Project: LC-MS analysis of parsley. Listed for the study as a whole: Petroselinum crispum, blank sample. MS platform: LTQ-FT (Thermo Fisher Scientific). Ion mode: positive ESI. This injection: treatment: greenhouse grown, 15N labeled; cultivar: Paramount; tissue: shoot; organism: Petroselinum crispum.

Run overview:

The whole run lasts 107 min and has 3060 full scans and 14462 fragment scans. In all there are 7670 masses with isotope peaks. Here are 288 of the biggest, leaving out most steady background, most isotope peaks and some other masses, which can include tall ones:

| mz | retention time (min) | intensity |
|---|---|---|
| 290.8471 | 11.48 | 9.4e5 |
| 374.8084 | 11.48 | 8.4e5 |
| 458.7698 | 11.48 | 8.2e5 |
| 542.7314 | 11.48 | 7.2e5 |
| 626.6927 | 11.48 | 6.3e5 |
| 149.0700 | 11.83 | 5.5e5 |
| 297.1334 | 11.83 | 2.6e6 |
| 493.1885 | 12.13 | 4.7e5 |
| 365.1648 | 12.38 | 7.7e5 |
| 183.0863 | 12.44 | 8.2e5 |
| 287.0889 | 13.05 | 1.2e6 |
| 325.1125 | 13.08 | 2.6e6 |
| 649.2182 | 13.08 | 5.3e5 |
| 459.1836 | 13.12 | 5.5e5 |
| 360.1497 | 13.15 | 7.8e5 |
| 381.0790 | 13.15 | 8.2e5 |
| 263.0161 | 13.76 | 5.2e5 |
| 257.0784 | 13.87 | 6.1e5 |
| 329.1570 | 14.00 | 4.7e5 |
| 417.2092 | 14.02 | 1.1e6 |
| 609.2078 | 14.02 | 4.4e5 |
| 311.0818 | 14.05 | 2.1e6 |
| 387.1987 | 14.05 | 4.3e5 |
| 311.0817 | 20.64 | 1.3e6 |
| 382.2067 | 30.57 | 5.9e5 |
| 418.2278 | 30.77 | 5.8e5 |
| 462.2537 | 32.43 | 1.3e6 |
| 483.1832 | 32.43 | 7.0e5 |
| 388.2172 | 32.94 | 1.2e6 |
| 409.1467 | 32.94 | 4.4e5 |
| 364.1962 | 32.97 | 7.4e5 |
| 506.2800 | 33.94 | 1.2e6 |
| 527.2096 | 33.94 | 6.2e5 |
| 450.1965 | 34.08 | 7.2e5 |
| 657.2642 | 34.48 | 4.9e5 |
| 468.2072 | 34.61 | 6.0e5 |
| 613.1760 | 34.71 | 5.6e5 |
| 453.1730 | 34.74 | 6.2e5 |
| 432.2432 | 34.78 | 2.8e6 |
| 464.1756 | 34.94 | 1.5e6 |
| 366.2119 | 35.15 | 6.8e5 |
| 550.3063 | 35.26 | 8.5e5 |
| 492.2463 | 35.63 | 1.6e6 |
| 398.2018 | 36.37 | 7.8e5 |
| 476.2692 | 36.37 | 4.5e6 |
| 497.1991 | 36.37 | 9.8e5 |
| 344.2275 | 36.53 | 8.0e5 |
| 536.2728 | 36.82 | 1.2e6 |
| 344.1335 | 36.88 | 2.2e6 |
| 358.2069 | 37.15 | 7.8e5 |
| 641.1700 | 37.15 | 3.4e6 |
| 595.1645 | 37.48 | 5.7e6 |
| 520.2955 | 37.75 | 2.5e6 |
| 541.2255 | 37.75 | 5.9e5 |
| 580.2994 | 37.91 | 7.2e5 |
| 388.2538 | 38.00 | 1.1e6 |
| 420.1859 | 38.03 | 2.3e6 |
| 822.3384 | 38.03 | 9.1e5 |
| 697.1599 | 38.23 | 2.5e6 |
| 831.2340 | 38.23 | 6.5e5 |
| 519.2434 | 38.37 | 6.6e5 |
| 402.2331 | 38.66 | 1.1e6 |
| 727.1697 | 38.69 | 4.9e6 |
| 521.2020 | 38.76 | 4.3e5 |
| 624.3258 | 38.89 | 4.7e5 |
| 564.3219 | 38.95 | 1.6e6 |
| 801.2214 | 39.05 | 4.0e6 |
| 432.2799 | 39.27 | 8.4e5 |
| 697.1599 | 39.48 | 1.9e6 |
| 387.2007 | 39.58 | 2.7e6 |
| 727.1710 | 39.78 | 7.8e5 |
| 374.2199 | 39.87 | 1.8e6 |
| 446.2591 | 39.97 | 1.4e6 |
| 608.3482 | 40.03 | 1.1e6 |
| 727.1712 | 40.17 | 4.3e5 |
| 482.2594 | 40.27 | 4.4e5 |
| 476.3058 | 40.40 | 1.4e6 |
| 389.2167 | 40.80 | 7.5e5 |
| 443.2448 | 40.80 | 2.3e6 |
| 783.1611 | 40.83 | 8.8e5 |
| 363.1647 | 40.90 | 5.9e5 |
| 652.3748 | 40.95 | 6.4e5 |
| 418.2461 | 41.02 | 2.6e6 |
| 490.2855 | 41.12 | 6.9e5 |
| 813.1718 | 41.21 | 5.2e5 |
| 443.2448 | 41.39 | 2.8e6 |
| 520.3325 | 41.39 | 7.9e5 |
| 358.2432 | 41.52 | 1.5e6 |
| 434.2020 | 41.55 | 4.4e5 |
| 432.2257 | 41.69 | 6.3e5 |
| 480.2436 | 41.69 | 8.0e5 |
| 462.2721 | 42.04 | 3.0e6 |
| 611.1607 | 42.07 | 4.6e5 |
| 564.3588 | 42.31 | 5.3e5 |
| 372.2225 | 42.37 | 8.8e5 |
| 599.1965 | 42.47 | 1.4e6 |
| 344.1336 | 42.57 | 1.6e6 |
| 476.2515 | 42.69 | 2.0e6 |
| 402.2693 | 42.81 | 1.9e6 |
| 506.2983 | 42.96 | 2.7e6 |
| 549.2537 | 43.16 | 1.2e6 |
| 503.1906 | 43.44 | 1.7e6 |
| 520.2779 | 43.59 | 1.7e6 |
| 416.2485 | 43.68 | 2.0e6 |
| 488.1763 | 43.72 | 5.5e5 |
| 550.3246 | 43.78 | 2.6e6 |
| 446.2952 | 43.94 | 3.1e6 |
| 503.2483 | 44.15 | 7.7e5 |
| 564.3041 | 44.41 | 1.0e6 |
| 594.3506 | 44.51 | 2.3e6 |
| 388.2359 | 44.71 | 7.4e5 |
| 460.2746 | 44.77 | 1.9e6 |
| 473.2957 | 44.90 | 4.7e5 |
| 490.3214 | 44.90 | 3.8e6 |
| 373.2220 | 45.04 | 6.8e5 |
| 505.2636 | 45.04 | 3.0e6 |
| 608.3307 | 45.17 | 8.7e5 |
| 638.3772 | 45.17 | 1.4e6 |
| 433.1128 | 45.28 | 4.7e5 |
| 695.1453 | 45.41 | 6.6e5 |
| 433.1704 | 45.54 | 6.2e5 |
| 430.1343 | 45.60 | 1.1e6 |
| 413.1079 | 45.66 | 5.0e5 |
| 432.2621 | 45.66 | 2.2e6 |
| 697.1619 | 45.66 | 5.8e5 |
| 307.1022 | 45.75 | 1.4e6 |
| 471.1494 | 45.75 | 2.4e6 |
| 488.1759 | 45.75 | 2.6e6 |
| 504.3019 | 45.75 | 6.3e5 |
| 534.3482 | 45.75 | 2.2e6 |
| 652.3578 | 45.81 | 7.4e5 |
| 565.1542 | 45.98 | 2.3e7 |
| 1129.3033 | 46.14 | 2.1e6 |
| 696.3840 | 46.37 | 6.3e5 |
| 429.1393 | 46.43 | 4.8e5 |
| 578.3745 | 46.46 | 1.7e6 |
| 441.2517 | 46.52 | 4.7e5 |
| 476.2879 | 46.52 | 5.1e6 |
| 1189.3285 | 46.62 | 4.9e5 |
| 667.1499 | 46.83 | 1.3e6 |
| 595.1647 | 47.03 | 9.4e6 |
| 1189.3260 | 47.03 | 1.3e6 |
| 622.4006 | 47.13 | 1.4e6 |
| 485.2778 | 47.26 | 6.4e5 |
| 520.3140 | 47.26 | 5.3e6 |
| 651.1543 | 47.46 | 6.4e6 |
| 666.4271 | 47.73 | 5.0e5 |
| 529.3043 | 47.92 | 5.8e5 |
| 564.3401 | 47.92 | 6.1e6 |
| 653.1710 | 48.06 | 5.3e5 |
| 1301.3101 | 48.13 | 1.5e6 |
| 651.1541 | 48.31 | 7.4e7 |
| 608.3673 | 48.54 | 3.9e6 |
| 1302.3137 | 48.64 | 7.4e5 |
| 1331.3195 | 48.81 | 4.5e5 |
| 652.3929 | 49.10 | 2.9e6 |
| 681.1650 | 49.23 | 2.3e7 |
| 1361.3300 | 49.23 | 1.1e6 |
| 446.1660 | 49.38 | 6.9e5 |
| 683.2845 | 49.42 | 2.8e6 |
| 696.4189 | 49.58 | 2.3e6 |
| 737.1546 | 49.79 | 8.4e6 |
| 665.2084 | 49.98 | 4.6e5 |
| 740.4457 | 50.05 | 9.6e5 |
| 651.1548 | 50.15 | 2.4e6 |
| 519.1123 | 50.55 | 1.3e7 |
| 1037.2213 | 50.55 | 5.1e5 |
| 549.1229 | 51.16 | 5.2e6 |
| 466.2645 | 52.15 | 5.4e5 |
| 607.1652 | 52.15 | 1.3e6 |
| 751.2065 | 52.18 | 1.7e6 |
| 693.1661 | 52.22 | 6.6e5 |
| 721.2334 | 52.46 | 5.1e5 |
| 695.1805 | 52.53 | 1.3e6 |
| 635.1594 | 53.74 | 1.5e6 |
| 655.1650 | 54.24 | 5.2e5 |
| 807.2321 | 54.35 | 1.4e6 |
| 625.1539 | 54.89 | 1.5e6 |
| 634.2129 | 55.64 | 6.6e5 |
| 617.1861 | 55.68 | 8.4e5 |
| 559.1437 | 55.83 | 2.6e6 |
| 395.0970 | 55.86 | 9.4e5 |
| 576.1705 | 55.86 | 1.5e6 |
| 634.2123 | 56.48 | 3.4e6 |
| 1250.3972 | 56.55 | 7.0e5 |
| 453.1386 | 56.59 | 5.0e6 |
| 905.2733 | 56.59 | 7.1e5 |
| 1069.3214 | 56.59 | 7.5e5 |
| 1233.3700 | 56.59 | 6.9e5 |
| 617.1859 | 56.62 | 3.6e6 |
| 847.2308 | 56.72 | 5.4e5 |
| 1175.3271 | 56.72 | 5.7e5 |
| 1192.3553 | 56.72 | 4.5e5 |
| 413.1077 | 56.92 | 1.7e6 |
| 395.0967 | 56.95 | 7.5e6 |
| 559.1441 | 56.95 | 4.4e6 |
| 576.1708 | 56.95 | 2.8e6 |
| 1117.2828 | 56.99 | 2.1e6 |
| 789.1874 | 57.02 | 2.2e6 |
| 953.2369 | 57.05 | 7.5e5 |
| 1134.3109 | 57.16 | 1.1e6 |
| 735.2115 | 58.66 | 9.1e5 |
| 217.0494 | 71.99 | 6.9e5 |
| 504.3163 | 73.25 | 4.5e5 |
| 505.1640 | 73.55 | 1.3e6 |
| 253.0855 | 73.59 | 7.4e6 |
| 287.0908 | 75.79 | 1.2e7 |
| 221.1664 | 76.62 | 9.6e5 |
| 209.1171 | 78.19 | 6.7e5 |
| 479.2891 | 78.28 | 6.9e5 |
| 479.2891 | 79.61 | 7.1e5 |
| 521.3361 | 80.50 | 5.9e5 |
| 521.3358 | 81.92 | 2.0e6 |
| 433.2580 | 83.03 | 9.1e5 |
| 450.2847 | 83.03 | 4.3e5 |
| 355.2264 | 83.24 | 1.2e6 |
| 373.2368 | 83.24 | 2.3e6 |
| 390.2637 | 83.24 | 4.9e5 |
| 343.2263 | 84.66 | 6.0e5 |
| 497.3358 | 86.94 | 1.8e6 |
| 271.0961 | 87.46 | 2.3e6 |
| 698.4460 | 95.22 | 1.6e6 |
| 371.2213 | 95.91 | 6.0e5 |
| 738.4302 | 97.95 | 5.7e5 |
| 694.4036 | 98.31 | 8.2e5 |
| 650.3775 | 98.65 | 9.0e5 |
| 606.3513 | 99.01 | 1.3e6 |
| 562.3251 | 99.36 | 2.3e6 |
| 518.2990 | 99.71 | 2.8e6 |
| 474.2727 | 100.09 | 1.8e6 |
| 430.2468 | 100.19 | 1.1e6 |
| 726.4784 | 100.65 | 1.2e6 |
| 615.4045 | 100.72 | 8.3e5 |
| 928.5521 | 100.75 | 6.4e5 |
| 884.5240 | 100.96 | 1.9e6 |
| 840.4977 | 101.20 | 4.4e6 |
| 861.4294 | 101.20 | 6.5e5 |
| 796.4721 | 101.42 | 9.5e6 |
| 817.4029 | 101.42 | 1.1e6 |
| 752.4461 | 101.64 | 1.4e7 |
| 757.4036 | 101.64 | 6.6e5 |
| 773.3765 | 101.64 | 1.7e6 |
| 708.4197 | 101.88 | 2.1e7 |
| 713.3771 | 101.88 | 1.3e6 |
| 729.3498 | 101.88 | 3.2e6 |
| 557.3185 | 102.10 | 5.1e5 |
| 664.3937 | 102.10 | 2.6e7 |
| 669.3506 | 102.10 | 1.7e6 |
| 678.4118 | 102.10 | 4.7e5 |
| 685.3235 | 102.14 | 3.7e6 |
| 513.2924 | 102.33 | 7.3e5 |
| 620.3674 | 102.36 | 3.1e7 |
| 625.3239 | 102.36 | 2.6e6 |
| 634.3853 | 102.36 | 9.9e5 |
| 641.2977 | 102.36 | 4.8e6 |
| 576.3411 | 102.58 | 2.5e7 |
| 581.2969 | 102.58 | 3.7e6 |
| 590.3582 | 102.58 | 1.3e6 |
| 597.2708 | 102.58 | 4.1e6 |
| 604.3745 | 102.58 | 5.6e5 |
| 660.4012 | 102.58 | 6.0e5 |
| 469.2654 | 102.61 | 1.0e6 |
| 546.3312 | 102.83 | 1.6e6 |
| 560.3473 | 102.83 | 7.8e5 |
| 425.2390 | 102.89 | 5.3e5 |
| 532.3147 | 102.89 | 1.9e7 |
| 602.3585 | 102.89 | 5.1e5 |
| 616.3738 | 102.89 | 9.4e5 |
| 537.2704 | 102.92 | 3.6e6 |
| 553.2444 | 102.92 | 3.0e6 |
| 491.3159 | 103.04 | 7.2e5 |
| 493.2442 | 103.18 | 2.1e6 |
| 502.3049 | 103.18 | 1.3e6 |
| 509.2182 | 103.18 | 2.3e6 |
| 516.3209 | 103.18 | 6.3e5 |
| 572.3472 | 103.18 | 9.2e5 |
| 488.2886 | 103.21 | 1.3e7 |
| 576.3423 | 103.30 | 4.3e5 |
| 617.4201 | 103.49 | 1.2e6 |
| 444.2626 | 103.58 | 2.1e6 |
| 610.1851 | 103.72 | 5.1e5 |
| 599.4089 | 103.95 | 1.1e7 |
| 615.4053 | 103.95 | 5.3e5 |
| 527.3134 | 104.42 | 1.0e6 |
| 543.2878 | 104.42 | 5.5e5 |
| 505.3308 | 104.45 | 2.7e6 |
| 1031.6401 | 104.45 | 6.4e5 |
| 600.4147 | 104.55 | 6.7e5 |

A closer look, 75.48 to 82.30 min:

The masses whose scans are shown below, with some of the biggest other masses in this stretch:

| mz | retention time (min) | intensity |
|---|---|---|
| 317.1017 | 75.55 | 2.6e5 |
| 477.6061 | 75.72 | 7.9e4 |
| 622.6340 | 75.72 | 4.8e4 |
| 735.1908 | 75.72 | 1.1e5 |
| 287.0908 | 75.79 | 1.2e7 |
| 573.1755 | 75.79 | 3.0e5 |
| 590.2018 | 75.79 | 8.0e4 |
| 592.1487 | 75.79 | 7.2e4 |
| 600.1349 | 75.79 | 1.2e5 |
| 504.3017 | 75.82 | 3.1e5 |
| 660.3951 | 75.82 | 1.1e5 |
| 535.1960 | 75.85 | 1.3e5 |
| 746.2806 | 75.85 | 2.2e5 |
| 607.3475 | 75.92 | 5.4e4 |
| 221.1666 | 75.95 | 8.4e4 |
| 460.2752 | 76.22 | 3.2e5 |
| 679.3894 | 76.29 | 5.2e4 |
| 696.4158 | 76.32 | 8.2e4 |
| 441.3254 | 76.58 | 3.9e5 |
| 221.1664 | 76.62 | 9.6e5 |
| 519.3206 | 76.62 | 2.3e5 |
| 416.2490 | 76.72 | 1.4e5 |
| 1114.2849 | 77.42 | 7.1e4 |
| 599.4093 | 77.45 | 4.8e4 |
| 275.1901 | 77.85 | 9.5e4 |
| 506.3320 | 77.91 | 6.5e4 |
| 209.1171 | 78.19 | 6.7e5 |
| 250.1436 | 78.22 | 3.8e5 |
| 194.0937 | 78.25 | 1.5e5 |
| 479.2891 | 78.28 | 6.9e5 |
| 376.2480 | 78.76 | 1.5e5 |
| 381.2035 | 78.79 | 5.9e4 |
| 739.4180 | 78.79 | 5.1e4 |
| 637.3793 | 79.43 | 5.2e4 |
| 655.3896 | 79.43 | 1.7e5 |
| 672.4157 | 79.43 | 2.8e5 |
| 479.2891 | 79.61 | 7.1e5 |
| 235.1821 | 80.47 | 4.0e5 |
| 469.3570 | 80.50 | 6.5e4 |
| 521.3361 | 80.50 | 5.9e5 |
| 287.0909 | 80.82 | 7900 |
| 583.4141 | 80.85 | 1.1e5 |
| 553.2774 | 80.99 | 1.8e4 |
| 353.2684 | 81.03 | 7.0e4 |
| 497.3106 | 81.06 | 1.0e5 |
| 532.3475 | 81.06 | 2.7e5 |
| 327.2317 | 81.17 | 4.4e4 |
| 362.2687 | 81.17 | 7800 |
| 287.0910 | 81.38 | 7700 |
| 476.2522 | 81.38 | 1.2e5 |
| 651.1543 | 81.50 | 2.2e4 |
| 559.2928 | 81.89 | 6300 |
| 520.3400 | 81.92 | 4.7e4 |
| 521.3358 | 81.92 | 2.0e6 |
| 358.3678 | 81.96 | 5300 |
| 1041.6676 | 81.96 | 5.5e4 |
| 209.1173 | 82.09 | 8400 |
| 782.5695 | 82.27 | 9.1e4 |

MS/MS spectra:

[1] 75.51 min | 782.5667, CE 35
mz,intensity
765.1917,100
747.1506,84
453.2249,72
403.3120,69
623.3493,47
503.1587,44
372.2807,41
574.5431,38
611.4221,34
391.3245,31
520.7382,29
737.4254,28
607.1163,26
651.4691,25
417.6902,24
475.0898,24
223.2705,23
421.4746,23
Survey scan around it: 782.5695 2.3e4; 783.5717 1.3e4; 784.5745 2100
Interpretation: Ion formula probably C44H81NO8P+. This scan alone may not settle the call. Some main peaks are unassigned, so the spectrum may be mixed.

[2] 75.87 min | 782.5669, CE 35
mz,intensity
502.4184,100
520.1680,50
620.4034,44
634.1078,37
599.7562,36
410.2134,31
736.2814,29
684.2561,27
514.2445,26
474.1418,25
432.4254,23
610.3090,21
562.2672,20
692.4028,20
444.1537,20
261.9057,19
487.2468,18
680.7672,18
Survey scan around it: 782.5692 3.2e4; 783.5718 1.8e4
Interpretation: Ion formula probably C44H81NO8P+. This scan alone may not settle the call. Some main peaks are unassigned, so the spectrum may be mixed.

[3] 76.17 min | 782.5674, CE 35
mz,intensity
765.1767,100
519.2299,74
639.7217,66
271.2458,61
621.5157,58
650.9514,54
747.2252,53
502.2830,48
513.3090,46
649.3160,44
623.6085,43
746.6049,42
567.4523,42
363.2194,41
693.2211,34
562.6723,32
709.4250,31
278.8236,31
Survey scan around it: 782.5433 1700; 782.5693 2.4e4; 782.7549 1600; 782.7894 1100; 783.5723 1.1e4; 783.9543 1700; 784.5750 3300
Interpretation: Ion formula probably C44H81NO8P+. Some main peaks are unassigned, so the spectrum may be mixed.

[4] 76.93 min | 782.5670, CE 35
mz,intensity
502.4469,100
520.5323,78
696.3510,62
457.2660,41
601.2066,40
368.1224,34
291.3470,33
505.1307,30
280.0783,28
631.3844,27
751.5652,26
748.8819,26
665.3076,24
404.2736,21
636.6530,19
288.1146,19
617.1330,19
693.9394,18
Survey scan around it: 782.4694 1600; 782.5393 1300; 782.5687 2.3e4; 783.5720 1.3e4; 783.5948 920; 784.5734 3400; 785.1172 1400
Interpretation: Tentatively the lipid PC 34:1 (C42H82NO8P, [M+Na]+).

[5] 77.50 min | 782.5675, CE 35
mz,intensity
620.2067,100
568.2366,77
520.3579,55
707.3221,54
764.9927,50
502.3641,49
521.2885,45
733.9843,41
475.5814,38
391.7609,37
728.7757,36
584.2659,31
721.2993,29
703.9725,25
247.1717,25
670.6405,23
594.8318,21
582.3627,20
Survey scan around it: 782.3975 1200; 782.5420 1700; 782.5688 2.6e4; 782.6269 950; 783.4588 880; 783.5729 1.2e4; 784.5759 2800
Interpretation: Ion formula probably C44H81NO8P+. This scan alone may not settle the call. Some main peaks are unassigned, so the spectrum may be mixed.

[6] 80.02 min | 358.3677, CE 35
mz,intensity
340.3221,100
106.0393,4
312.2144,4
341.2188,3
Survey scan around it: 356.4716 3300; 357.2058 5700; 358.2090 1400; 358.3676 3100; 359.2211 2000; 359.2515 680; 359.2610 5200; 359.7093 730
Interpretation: Ion formula probably C22H48NO2+. Some main peaks are unassigned, so the spectrum may be mixed.

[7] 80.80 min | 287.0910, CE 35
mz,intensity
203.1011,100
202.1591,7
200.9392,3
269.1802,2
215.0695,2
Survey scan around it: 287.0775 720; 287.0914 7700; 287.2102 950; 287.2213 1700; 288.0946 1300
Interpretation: Ion formula probably C16H15O5+. This scan alone may not settle the call. Some main peaks are unassigned, so the spectrum may be mixed.

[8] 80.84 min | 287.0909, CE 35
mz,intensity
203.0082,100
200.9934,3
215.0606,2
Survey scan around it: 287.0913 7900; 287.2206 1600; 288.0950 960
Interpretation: Ion formula probably C16H15O5+. This scan alone may not settle the call. Some main peaks are unassigned, so the spectrum may be mixed.

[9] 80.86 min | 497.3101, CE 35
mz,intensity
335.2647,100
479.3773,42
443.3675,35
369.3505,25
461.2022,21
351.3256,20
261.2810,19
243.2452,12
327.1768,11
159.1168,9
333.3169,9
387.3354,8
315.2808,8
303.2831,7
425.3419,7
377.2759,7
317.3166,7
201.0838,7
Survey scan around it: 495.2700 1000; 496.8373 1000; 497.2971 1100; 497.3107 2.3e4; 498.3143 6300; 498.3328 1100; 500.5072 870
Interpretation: Ion formula probably C27H45O8+. Some main peaks are unassigned, so the spectrum may be mixed.

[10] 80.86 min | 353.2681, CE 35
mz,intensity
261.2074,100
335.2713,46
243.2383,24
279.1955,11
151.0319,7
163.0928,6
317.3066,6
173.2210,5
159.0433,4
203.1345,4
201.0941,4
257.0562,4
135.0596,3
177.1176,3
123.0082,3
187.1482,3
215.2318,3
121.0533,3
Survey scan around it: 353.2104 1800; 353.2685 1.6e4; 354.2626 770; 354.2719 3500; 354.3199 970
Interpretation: Ion formula probably C21H37O4+.

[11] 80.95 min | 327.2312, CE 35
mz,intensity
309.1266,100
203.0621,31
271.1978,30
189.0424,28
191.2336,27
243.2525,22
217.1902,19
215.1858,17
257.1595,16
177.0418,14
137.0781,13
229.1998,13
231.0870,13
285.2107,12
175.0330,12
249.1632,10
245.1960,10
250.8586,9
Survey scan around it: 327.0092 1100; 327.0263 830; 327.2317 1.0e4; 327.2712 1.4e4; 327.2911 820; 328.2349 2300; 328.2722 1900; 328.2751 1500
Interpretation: Ion formula probably C22H31O2+. This scan alone may not settle the call. Some main peaks are unassigned, so the spectrum may be mixed. The spectrum may be mixed.

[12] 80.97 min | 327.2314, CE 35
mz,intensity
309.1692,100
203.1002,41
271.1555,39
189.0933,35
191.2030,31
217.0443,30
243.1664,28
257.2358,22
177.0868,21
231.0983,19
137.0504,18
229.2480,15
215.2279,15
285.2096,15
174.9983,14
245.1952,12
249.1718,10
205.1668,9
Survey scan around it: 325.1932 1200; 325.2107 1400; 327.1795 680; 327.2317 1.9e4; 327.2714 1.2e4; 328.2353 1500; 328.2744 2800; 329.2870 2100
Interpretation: Ion formula probably C22H31O2+. This scan alone may not settle the call. Some main peaks are unassigned, so the spectrum may be mixed.

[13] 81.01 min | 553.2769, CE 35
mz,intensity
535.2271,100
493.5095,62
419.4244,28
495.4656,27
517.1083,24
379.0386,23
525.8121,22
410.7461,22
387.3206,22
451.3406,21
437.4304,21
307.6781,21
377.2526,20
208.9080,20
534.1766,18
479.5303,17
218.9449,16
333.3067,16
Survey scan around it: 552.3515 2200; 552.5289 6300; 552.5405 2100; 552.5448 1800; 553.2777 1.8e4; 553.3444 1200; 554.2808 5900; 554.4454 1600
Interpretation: Ion formula probably C30H42NaO8+. Some main peaks are unassigned, so the spectrum may be mixed.

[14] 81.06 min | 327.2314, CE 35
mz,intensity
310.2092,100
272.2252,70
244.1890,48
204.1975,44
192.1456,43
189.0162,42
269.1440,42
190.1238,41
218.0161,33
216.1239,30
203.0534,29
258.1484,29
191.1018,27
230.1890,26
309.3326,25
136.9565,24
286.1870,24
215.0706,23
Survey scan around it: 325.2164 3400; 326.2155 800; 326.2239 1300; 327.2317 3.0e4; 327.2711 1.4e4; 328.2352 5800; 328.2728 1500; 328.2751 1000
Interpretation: Ion formula probably C22H31O2+. This scan alone may not settle the call. Some main peaks are unassigned, so the spectrum may be mixed.

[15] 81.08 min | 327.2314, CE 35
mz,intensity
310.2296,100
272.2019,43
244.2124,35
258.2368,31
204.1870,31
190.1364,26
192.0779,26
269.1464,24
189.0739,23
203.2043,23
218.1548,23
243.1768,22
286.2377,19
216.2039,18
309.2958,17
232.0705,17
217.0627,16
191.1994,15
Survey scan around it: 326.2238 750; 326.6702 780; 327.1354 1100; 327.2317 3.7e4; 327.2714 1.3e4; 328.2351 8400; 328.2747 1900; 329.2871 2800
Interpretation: Ion formula probably C22H31O2+. Some main peaks are unassigned, so the spectrum may be mixed.

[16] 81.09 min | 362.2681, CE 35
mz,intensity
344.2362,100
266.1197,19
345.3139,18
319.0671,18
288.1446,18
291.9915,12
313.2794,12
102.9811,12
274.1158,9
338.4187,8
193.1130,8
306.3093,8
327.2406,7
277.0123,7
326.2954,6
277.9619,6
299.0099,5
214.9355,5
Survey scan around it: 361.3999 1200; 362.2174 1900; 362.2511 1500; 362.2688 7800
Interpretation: Ion formula probably C22H36NO3+.

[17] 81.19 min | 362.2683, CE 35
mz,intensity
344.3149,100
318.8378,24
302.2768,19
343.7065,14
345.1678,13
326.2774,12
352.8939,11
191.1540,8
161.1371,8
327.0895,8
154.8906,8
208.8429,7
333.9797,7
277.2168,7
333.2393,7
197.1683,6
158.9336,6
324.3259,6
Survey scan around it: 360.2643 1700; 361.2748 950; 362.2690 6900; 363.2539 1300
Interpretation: Ion formula probably C22H36NO3+. Some main peaks are unassigned, so the spectrum may be mixed.

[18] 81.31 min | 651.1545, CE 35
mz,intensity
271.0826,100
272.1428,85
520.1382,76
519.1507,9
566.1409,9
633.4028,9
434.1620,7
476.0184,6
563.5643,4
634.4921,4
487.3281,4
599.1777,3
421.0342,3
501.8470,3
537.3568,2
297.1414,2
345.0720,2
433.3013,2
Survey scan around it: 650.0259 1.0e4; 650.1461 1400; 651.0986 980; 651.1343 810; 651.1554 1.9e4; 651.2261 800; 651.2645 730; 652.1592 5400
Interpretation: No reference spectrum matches. Tentative formulas, best first: C37H26F3N2O4S+ 0.27; C40H25F2N2O3S+ 0.25.

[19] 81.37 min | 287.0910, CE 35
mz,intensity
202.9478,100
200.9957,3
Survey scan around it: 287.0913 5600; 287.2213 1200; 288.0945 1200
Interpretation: Ion formula C16H15O5+; adduct and structure open. This scan alone may not settle the call. Some main peaks are unassigned, so the spectrum may be mixed.

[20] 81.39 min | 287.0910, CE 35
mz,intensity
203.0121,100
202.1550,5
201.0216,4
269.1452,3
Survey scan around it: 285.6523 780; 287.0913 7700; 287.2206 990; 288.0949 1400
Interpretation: Ion formula C16H15O5+; adduct and structure open. Estimated probability 0.93. Likely class: Coumarins and derivatives. This scan alone may not settle the call.
Candidates for C16H14O5 [M+H]+, with the chance of each: 0.29 Oxypeucedanin, CC1(C)OC1COc1c2ccoc2cc2oc(=O)ccc12; 0.04 Pabulenol, C=C(C)C(O)COc1c2ccoc2cc2oc(=O)ccc12; 0.67 something else

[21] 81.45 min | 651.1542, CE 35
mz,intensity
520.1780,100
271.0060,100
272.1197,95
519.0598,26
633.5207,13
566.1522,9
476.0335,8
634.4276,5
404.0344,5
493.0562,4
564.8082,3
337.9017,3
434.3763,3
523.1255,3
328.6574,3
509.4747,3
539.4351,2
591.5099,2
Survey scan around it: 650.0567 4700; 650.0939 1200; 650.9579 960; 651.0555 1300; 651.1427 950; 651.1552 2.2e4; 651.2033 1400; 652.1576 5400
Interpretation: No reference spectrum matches. Tentative formulas, best first: C23H32N4O16P+ 0.14.

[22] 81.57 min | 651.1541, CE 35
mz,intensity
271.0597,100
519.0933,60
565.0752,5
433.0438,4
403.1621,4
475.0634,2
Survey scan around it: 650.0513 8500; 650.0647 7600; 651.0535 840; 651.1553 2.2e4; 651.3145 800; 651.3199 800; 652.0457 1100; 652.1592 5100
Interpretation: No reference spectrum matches. Tentative formulas, best first: C23H32N4O16P+ 0.13.

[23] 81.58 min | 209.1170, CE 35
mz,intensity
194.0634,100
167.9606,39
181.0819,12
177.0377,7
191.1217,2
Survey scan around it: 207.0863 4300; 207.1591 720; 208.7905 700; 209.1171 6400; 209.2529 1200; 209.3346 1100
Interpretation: Ion formula probably C12H17O3+. Some main peaks are unassigned, so the spectrum may be mixed.

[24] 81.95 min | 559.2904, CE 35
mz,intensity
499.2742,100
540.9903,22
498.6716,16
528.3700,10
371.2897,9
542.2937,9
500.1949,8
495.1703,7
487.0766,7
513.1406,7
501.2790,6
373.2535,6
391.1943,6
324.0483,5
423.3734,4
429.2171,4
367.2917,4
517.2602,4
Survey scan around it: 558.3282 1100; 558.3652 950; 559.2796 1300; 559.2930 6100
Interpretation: Ion formula probably C31H43O9+. Some main peaks are unassigned, so the spectrum may be mixed.

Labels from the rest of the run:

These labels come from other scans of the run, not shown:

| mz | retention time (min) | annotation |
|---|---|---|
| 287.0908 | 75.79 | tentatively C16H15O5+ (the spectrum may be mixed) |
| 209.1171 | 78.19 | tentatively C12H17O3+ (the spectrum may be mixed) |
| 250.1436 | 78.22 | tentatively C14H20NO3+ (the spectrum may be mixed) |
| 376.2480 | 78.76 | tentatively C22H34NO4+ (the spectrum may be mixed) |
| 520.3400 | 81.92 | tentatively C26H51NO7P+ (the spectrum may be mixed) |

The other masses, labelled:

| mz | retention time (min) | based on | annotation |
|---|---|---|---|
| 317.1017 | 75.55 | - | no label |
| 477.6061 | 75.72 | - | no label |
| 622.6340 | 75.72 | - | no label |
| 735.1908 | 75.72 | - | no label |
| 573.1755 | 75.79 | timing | probably [2M+H]+ of the molecule that gives 287.0908 (tentatively C16H14O5) |
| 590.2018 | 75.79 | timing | probably [2M+NH4]+ of the molecule that gives 287.0908 (tentatively C16H14O5) |
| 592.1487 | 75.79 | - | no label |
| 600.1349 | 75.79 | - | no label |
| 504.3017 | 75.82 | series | likely an ethoxylated polymer, one of a series with steps of C2H4O |
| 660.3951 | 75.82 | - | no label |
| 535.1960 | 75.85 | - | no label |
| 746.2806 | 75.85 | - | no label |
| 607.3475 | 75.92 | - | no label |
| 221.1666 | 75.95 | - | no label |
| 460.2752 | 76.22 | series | likely an ethoxylated polymer, one of a series with steps of C2H4O |
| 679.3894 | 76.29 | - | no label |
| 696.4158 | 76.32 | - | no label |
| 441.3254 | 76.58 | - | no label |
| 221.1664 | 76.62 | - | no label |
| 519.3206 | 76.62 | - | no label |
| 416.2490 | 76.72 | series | likely an ethoxylated polymer, one of a series with steps of C2H4O |
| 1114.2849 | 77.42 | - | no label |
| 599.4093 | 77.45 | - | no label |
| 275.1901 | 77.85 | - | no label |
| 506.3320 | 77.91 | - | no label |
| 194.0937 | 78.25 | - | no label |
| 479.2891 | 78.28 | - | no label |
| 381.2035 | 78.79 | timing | probably [M+Na]+ of the molecule that gives 376.2480 (tentatively C22H30O4) |
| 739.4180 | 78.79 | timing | probably [2M+Na]+ of the molecule that gives 376.2480 (tentatively C22H30O4) |
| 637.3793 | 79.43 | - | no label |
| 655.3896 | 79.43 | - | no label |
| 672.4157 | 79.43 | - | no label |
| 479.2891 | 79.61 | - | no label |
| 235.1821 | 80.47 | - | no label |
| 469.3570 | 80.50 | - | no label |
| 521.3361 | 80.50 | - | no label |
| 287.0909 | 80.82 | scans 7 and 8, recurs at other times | tentatively C16H15O5+ (the spectrum may be mixed) (perhaps background, or a peak's tail) |
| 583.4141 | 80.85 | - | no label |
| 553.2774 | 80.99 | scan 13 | tentatively C30H42NaO8+ (the spectrum may be mixed) |
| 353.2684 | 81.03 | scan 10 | tentatively C21H37O4+ |
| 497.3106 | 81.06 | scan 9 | tentatively C27H45O8+ (the spectrum may be mixed) |
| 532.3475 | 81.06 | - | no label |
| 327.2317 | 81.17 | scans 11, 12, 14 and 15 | tentatively C22H31O2+ (the spectrum may be mixed) |
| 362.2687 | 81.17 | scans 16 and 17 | tentatively C22H36NO3+ |
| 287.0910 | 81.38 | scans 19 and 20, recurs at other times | probably C16H15O5+ (the spectrum may be mixed) (perhaps background, or a peak's tail) |
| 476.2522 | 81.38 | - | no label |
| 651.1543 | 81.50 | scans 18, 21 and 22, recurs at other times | no label (perhaps background, or a peak's tail) |
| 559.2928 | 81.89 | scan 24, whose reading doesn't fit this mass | no label |
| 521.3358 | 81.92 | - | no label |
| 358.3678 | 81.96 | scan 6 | tentatively C22H48NO2+ (the spectrum may be mixed) |
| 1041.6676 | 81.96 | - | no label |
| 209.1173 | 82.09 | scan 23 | tentatively C12H17O3+ (the spectrum may be mixed) |
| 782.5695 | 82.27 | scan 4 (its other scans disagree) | tentatively PC 34:1, C42H82NO8P [M+Na]+ |

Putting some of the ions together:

- At 75.79 min, 3 masses probably come from one molecule, C16H14O5: 287.0908 [M+H]+, 573.1755 [2M+H]+ and 590.2018 [2M+NH4]+.
- At 78.76 min, 3 masses probably come from one molecule, C22H30O4: 376.2480 [M+NH4]+, 381.2035 [M+Na]+ and 739.4180 [2M+Na]+.